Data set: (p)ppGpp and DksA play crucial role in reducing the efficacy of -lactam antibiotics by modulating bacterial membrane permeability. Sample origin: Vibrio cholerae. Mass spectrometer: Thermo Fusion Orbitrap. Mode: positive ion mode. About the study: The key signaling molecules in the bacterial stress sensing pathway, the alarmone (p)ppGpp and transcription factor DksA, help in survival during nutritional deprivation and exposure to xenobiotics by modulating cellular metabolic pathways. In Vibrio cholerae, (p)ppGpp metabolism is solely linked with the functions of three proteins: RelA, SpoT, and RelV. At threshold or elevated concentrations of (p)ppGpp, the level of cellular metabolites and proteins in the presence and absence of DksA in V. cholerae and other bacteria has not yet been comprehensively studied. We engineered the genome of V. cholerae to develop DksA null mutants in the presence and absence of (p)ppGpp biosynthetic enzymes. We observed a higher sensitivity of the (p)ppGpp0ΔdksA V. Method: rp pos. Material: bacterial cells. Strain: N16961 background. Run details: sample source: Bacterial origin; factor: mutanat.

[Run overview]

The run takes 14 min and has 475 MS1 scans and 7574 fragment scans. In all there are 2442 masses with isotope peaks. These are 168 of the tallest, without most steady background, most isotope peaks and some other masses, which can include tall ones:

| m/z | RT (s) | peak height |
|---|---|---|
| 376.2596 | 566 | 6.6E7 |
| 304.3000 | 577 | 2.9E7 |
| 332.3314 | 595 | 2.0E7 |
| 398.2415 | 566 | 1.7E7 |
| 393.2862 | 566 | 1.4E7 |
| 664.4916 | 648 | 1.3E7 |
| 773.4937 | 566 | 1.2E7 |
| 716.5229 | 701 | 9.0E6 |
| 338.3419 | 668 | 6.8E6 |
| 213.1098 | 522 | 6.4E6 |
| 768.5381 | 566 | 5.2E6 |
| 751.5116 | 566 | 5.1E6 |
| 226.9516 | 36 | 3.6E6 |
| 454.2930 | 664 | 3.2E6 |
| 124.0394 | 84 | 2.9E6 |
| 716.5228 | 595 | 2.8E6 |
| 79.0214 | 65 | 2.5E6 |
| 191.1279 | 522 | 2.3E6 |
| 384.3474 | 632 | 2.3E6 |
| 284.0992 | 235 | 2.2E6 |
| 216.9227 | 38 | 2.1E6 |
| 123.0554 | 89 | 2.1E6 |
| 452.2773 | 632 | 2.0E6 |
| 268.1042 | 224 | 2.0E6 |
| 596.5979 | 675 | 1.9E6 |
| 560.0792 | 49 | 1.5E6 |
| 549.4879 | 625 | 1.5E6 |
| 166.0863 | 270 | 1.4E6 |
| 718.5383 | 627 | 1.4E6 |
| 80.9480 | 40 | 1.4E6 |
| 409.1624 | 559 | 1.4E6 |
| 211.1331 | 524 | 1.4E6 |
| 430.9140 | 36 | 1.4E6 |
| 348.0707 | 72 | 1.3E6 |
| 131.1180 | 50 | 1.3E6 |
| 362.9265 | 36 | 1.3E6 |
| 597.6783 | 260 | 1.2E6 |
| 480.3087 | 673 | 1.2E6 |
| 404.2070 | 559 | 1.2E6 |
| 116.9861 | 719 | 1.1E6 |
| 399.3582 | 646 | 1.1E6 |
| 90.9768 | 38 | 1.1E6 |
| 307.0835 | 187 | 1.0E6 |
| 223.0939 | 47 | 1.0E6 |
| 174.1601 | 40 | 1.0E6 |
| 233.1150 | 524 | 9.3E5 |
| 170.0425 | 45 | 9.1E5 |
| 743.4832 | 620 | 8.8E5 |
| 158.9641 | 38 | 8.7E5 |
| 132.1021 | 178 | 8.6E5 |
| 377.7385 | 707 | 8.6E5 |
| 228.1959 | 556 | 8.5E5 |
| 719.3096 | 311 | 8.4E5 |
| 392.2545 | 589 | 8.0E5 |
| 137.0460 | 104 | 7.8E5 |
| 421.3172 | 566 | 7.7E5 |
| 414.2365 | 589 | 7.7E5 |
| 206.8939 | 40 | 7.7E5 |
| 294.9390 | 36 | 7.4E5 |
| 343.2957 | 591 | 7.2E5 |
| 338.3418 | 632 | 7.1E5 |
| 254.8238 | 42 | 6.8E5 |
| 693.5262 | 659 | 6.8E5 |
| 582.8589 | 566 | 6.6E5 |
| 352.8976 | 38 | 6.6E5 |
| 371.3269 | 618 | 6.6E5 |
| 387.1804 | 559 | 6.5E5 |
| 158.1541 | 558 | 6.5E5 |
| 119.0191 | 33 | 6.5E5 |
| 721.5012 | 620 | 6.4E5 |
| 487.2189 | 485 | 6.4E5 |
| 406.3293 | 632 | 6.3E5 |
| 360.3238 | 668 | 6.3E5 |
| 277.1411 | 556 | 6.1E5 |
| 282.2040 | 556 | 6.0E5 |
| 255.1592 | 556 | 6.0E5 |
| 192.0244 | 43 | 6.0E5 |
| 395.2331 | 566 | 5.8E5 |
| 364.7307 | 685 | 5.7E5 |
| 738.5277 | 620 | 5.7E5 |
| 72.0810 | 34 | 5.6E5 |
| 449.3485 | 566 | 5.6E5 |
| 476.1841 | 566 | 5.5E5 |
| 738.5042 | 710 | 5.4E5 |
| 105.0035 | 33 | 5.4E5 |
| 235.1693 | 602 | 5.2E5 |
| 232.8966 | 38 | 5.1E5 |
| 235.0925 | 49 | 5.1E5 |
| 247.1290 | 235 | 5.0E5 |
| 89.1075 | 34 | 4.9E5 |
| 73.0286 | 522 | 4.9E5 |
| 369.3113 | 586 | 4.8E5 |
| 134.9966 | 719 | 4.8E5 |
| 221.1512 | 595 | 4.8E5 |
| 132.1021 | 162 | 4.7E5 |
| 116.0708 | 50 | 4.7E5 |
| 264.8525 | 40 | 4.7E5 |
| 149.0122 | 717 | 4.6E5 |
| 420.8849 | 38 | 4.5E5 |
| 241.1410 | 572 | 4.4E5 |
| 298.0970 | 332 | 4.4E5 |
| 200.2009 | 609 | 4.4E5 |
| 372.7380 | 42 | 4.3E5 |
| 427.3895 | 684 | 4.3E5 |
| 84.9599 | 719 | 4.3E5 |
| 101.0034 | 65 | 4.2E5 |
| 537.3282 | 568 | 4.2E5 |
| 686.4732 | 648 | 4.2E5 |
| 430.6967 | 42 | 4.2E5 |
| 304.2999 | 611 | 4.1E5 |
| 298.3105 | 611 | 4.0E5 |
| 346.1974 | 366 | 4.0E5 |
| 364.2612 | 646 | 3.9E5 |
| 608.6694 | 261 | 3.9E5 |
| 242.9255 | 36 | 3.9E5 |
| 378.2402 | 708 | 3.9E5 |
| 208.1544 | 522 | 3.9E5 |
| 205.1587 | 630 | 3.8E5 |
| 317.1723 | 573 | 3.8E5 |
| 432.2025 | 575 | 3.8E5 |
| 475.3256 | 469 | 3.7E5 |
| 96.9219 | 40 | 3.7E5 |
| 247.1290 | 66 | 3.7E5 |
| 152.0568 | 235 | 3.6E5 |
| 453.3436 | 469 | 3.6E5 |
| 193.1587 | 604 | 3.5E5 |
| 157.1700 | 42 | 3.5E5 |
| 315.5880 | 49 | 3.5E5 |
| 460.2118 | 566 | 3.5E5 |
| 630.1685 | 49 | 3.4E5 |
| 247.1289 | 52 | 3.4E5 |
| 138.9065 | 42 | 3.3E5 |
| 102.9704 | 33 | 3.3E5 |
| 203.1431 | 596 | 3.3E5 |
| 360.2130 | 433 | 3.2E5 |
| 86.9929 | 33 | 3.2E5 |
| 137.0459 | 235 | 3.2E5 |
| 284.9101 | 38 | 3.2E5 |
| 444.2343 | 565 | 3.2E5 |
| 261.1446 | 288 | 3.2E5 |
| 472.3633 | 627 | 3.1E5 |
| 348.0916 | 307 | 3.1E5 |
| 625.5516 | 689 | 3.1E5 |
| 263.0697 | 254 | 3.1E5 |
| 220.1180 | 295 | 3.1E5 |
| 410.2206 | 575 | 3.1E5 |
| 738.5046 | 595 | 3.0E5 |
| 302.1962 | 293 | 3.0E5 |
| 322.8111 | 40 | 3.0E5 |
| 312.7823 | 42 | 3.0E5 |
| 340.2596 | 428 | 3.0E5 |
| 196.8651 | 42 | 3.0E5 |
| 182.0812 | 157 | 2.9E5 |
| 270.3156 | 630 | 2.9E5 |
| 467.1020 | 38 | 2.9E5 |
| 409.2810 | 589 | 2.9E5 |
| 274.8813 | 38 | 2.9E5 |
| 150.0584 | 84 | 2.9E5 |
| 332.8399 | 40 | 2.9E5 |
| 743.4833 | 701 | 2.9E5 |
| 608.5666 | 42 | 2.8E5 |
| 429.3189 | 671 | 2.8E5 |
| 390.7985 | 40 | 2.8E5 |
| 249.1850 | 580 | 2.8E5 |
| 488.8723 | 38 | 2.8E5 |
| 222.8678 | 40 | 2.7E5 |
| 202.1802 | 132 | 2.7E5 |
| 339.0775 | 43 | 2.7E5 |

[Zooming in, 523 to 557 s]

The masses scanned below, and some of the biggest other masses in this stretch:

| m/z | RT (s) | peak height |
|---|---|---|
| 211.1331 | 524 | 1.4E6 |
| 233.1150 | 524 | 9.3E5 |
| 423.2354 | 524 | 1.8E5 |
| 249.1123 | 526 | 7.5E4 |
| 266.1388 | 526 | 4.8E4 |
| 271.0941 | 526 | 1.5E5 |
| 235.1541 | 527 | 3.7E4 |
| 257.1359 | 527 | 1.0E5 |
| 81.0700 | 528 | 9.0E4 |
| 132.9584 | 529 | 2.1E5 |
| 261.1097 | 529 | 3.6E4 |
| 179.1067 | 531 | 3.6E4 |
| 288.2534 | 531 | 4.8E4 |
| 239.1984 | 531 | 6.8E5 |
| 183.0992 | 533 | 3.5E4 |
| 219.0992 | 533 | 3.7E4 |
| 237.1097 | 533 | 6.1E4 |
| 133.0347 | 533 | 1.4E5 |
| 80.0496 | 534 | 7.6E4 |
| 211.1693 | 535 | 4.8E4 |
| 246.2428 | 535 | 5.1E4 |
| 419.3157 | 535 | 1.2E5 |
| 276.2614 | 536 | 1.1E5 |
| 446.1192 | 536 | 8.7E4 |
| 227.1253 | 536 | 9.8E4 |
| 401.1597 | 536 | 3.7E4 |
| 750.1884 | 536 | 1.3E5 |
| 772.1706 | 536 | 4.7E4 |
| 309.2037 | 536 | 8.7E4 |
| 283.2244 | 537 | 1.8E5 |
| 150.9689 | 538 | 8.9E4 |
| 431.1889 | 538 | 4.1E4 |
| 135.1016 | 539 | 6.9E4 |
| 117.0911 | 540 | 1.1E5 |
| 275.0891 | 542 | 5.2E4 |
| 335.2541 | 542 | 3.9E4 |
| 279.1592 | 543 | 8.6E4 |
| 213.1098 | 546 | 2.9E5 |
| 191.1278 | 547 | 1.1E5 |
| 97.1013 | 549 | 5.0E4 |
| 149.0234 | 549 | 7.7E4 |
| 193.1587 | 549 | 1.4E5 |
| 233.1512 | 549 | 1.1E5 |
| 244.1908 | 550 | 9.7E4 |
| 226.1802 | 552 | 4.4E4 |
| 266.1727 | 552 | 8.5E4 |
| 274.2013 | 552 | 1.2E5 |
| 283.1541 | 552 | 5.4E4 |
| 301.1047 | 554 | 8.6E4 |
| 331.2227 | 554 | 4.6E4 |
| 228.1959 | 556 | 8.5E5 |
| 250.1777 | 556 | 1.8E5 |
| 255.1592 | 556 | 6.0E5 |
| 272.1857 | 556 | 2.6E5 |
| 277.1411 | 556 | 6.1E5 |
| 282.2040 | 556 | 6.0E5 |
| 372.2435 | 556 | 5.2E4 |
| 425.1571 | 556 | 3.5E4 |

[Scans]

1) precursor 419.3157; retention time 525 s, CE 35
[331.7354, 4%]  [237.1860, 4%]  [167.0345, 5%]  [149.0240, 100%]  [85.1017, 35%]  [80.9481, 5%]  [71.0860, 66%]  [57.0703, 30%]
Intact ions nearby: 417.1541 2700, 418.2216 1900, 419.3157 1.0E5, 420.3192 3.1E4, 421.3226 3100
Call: Ranked ion formulas (unconfirmed): C26H43O4+, score 0.87. Top candidate: [M+H]+ of C26H42O4. If C26H43O4+: assigned ions: 237.1860 C15H25O2+, 167.0345 C8H7O4+, 149.0240 C8H5O3+, 85.1017 C6H13+, 71.0860 C5H11+, 57.0703 C4H9+. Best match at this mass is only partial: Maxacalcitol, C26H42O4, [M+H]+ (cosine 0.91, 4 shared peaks).

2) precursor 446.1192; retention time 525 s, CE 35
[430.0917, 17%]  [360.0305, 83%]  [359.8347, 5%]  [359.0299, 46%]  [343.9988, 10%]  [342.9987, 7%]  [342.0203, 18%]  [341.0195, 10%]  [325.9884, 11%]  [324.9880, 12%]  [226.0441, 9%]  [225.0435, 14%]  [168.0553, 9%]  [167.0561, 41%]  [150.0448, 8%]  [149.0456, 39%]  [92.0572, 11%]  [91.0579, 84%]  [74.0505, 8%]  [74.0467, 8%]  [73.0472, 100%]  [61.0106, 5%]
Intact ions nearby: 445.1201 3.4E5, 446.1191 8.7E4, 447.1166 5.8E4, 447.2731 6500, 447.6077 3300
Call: Likely siloxane background ion.

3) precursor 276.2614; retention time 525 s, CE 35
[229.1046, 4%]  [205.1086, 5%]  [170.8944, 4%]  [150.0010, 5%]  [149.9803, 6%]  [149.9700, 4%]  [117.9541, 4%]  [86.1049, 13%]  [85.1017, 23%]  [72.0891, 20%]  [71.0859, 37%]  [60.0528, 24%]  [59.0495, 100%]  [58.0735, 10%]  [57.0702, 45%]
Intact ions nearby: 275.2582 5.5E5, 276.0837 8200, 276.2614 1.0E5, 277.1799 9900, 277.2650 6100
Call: Likely formula C16H34O3 ([M+H]+, ion C16H35O3+). The selected precursor is its M+1 isotope peak.

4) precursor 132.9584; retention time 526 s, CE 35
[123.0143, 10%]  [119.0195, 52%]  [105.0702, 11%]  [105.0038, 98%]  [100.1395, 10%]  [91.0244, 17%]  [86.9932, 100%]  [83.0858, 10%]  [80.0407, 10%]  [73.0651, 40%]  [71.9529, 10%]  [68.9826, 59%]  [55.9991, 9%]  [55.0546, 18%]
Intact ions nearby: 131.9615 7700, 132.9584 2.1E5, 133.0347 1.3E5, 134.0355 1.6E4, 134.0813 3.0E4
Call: Unknown.

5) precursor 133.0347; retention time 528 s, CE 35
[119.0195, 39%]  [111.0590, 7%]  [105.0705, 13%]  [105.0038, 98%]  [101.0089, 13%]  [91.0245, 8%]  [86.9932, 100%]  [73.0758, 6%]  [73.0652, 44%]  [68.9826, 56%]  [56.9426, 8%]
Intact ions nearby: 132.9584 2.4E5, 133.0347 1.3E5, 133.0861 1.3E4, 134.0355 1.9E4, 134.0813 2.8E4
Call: Reads as magnesium adduct ion (MgC3H9O4+). The spectrum may be mixed.

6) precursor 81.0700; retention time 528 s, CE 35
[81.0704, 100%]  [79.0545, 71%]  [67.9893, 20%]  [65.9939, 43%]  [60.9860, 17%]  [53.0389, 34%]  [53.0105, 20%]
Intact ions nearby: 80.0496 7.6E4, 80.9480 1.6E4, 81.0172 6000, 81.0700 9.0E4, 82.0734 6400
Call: Best ion formula, uncertain: C6H9+. This scan alone may not settle the call.

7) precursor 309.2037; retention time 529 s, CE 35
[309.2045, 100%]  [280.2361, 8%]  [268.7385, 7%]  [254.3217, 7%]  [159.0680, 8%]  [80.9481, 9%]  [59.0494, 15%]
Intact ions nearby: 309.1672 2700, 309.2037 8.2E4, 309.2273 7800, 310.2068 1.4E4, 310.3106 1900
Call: Composition C16H30NaO4+; not identified further. This ion alone may not settle the call.

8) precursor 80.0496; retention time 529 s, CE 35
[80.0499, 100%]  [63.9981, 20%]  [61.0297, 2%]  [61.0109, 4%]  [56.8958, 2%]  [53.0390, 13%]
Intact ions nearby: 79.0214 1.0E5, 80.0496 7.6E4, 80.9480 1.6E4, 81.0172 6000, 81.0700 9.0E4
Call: Best ion formula, uncertain: C5H6N+.

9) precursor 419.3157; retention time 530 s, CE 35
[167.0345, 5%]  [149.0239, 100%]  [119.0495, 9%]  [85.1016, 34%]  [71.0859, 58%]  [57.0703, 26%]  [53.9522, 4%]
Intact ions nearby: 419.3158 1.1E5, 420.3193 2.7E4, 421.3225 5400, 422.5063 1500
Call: Ranked ion formulas (unconfirmed): C26H43O4+, score 0.88. Top candidate: [M+H]+ of C26H42O4. If C26H43O4+: assigned ions: 167.0345 C8H7O4+, 149.0239 C8H5O3+, 119.0495 C8H7O+, 85.1016 C6H13+, 71.0859 C5H11+, 57.0703 C4H9+. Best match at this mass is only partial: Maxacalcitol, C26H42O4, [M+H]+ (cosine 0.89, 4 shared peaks).

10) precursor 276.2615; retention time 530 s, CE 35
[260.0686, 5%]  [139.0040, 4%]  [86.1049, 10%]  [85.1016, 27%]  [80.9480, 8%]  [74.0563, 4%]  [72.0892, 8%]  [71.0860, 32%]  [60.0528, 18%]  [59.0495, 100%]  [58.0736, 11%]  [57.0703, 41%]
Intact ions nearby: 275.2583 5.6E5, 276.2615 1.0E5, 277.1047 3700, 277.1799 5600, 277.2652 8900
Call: Likely formula C16H34O3 ([M+H]+, ion C16H35O3+). The selected precursor is its M+1 isotope peak.

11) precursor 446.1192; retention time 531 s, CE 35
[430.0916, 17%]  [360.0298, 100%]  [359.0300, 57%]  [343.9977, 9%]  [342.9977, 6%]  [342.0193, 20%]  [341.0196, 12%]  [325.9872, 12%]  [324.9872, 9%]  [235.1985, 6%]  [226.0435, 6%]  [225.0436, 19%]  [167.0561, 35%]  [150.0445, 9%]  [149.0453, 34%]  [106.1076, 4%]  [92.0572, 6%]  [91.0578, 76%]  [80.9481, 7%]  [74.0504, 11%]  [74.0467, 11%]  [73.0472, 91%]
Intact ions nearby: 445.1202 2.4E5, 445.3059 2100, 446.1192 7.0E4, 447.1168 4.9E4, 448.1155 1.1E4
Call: Likely siloxane background ion.

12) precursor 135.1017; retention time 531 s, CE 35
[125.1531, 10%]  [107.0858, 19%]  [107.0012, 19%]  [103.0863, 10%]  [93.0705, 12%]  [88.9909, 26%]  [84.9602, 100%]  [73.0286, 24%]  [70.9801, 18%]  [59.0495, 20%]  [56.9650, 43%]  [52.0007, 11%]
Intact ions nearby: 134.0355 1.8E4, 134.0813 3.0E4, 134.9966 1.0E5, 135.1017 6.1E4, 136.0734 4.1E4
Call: Best ion formula, uncertain: C6H15O3+. Much of the strong signal is not assigned to this ion. The spectrum may be mixed.

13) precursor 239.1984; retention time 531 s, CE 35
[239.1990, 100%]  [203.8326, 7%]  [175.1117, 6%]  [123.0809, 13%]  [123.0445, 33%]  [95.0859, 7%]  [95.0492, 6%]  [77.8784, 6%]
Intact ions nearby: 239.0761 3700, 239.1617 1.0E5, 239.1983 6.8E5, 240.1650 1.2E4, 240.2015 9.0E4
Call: Ranked ion formulas (unconfirmed): C13H28NaO2+, score 0.12.

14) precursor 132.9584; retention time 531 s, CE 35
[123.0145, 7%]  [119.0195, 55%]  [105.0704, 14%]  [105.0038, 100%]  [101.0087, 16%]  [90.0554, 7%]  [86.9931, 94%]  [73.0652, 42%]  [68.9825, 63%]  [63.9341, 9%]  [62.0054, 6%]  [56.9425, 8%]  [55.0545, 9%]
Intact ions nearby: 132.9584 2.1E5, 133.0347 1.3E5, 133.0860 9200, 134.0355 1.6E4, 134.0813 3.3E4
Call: No confident match or formula.

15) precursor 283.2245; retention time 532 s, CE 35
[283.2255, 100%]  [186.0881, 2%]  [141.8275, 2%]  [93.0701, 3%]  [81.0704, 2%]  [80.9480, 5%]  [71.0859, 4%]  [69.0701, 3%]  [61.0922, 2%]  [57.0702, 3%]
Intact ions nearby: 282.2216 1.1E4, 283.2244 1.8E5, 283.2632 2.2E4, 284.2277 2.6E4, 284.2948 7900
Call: Likely formula C15H32O3 ([M+Na]+, ion C15H32NaO3+). Likely class: Organooxygen compounds. This ion alone may not settle the call.
Annotated peaks:
  283.2255 C15H32NaO3+ precursor
  93.0701 C7H9+
  81.0704 C6H9+
  71.0859 C5H11+
  69.0701 C5H9+
  57.0702 C4H9+

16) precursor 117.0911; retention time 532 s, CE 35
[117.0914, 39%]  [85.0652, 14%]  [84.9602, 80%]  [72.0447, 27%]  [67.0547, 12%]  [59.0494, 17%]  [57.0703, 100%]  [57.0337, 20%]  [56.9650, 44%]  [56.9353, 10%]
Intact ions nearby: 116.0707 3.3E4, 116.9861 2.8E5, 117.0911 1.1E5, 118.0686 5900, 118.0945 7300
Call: Likely formula C6H12O2 ([M+H]+, ion C6H13O2+). The spectrum may be mixed.
Chance of each structure for C6H12O2 [M+H]+:
  Methyl (R)-2-methylbutanoate, CCC(C)C(=O)OC: 0.47
  Methyl isovalerate, COC(=O)CC(C)C: 0.06
  Methyl pentanoate, CCCCC(=O)OC: 0.04
  not listed: 0.43
Annotated peaks:
  117.0914 C6H13O2+ precursor
  85.0652 C5H9O+ loss of CH4O
  67.0547 C5H7+
  59.0494 C3H7O+ loss of C3H6O
  57.0703 C4H9+ loss of C2H4O2
  57.0337 C3H5O+ loss of C3H8O

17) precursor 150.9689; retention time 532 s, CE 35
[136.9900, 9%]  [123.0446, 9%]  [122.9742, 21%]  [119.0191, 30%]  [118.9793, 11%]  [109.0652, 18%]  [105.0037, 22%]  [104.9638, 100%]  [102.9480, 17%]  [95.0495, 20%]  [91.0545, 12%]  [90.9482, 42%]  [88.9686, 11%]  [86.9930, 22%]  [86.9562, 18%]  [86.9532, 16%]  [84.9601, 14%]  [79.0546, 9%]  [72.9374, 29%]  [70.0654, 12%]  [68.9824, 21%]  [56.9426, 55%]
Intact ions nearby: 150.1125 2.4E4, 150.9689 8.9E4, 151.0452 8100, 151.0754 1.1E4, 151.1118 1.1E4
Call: Likely inorganic or metal-containing ion.

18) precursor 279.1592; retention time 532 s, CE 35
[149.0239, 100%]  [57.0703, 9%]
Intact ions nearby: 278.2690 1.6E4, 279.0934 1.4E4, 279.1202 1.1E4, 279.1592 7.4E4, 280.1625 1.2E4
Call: Likely Dibutyl phthalate, CCCCOC(=O)c1ccccc1C(=O)OCCCC or a close isomer (C16H22O4, [M+H]+).
Annotated peaks:
  149.0239 C8H5O3+
  57.0703 C4H9+

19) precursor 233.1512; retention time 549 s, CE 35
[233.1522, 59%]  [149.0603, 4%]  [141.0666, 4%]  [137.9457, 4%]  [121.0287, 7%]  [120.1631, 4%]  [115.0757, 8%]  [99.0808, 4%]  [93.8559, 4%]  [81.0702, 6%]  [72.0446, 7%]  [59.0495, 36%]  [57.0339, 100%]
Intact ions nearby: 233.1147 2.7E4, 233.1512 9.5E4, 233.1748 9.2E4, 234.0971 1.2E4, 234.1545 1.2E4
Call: Composition C13H22NaO2+; not identified further. This ion alone may not settle the call.
Annotated peaks:
  233.1522 C13H22NaO2+ precursor
  115.0757 C6H11O2+
  99.0808 C6H11O+
  81.0702 C6H9+
  59.0495 C3H7O+
  57.0339 C3H5O+

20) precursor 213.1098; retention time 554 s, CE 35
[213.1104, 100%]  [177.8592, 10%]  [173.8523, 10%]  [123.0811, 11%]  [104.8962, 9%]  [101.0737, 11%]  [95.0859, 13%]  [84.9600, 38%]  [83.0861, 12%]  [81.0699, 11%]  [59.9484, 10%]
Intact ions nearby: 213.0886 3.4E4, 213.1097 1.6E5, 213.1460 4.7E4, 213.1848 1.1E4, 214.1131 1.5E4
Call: Composition C9H18NaO4+; not identified further. This ion alone may not settle the call.

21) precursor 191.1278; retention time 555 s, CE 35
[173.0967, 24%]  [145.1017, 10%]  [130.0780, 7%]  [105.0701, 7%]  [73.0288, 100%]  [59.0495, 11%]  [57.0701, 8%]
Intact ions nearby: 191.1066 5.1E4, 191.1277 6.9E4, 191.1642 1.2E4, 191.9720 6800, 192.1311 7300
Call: Likely formula C9H18O4 ([M+H]+, ion C9H19O4+). The spectrum may be mixed.
Chance of each structure for C9H18O4 [M+H]+:
  2-(2-butoxyethoxy)ethyl formate, CCCCOCCOCCOC=O: 0.25
  not listed: 0.75
Annotated peaks:
  105.0701 C8H9+
  73.0288 C3H5O2+
  59.0495 C3H7O+
  57.0701 C4H9+

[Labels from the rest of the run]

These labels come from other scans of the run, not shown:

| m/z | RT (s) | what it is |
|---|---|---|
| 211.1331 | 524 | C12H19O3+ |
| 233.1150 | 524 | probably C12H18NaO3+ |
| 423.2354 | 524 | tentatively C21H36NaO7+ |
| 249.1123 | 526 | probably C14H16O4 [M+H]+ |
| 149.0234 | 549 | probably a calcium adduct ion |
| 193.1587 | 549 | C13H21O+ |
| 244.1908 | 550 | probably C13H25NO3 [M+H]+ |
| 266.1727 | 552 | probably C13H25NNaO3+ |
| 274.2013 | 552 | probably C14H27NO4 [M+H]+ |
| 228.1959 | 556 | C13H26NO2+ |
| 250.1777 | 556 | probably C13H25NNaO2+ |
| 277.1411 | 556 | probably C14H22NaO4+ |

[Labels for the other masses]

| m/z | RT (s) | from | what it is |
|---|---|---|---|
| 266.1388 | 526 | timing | probably [M+NH4]+ of the molecule that gives 249.1123 (C14H16O4) |
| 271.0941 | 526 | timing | probably [M+Na]+ of the molecule that gives 249.1123 (C14H16O4) |
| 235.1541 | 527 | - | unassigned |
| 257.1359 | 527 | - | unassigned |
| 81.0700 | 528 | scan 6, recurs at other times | tentatively C6H9+ (perhaps background, or a peak's tail) |
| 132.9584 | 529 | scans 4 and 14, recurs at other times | unassigned (perhaps background, or a peak's tail) |
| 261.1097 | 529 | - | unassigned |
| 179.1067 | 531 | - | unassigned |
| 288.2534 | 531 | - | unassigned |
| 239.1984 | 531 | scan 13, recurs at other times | unassigned (perhaps background, or a peak's tail) |
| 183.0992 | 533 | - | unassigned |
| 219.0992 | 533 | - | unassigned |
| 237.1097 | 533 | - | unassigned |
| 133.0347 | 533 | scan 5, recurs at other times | probably a magnesium adduct ion (perhaps background, or a peak's tail) |
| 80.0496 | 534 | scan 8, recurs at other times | tentatively C5H6N+ (perhaps background, or a peak's tail) |
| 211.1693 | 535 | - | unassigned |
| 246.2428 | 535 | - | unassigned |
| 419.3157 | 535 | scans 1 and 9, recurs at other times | unassigned (perhaps background, or a peak's tail) |
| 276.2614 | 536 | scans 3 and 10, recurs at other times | perhaps an isotope peak of C16H35O3+ (perhaps background, or a peak's tail) |
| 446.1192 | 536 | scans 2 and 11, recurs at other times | probably a siloxane background ion (perhaps background, or a peak's tail) |
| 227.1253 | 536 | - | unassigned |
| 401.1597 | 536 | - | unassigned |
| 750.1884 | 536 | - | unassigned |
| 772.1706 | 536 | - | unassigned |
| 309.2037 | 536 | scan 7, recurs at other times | probably C16H30NaO4+ (perhaps background, or a peak's tail) |
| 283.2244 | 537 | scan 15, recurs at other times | probably C15H32O3 [M+Na]+ (perhaps background, or a peak's tail) |
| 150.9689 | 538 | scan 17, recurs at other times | probably an inorganic or metal-containing ion (perhaps background, or a peak's tail) |
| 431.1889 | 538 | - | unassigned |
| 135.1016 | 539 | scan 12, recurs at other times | tentatively C6H15O3+ (the spectrum may be mixed) (perhaps background, or a peak's tail) |
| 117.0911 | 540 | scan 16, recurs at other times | probably C6H12O2 [M+H]+ (the spectrum may be mixed) (perhaps background, or a peak's tail) |
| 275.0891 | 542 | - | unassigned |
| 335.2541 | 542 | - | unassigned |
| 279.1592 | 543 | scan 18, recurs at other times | likely Dibutyl phthalate or an isomer, C16H22O4 [M+H]+, usually a lab contaminant (perhaps background, or a peak's tail) |
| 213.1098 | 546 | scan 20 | probably C9H18NaO4+ |
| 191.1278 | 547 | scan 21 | probably C9H18O4 [M+H]+ (the spectrum may be mixed) |
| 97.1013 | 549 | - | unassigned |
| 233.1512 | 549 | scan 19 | probably C13H22NaO2+ |
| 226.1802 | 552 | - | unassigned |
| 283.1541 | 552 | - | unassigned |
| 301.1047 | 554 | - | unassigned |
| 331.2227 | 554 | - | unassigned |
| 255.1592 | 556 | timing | probably [M+H]+ of the molecule that gives 277.1411 (C14H22O4) |
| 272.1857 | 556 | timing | probably [M+NH4]+ of the molecule that gives 277.1411 (C14H22O4) |
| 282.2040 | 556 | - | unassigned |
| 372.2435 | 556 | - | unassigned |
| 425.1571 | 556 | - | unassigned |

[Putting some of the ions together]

- At 526 s, 3 masses probably come from one molecule, C14H16O4: 249.1123 [M+H]+, 271.0941 [M+Na]+ and 266.1388 [M+NH4]+.
- At 556 s, 3 masses probably come from one molecule, C14H22O4: 277.1411 [M+Na]+, 255.1592 [M+H]+ and 272.1857 [M+NH4]+.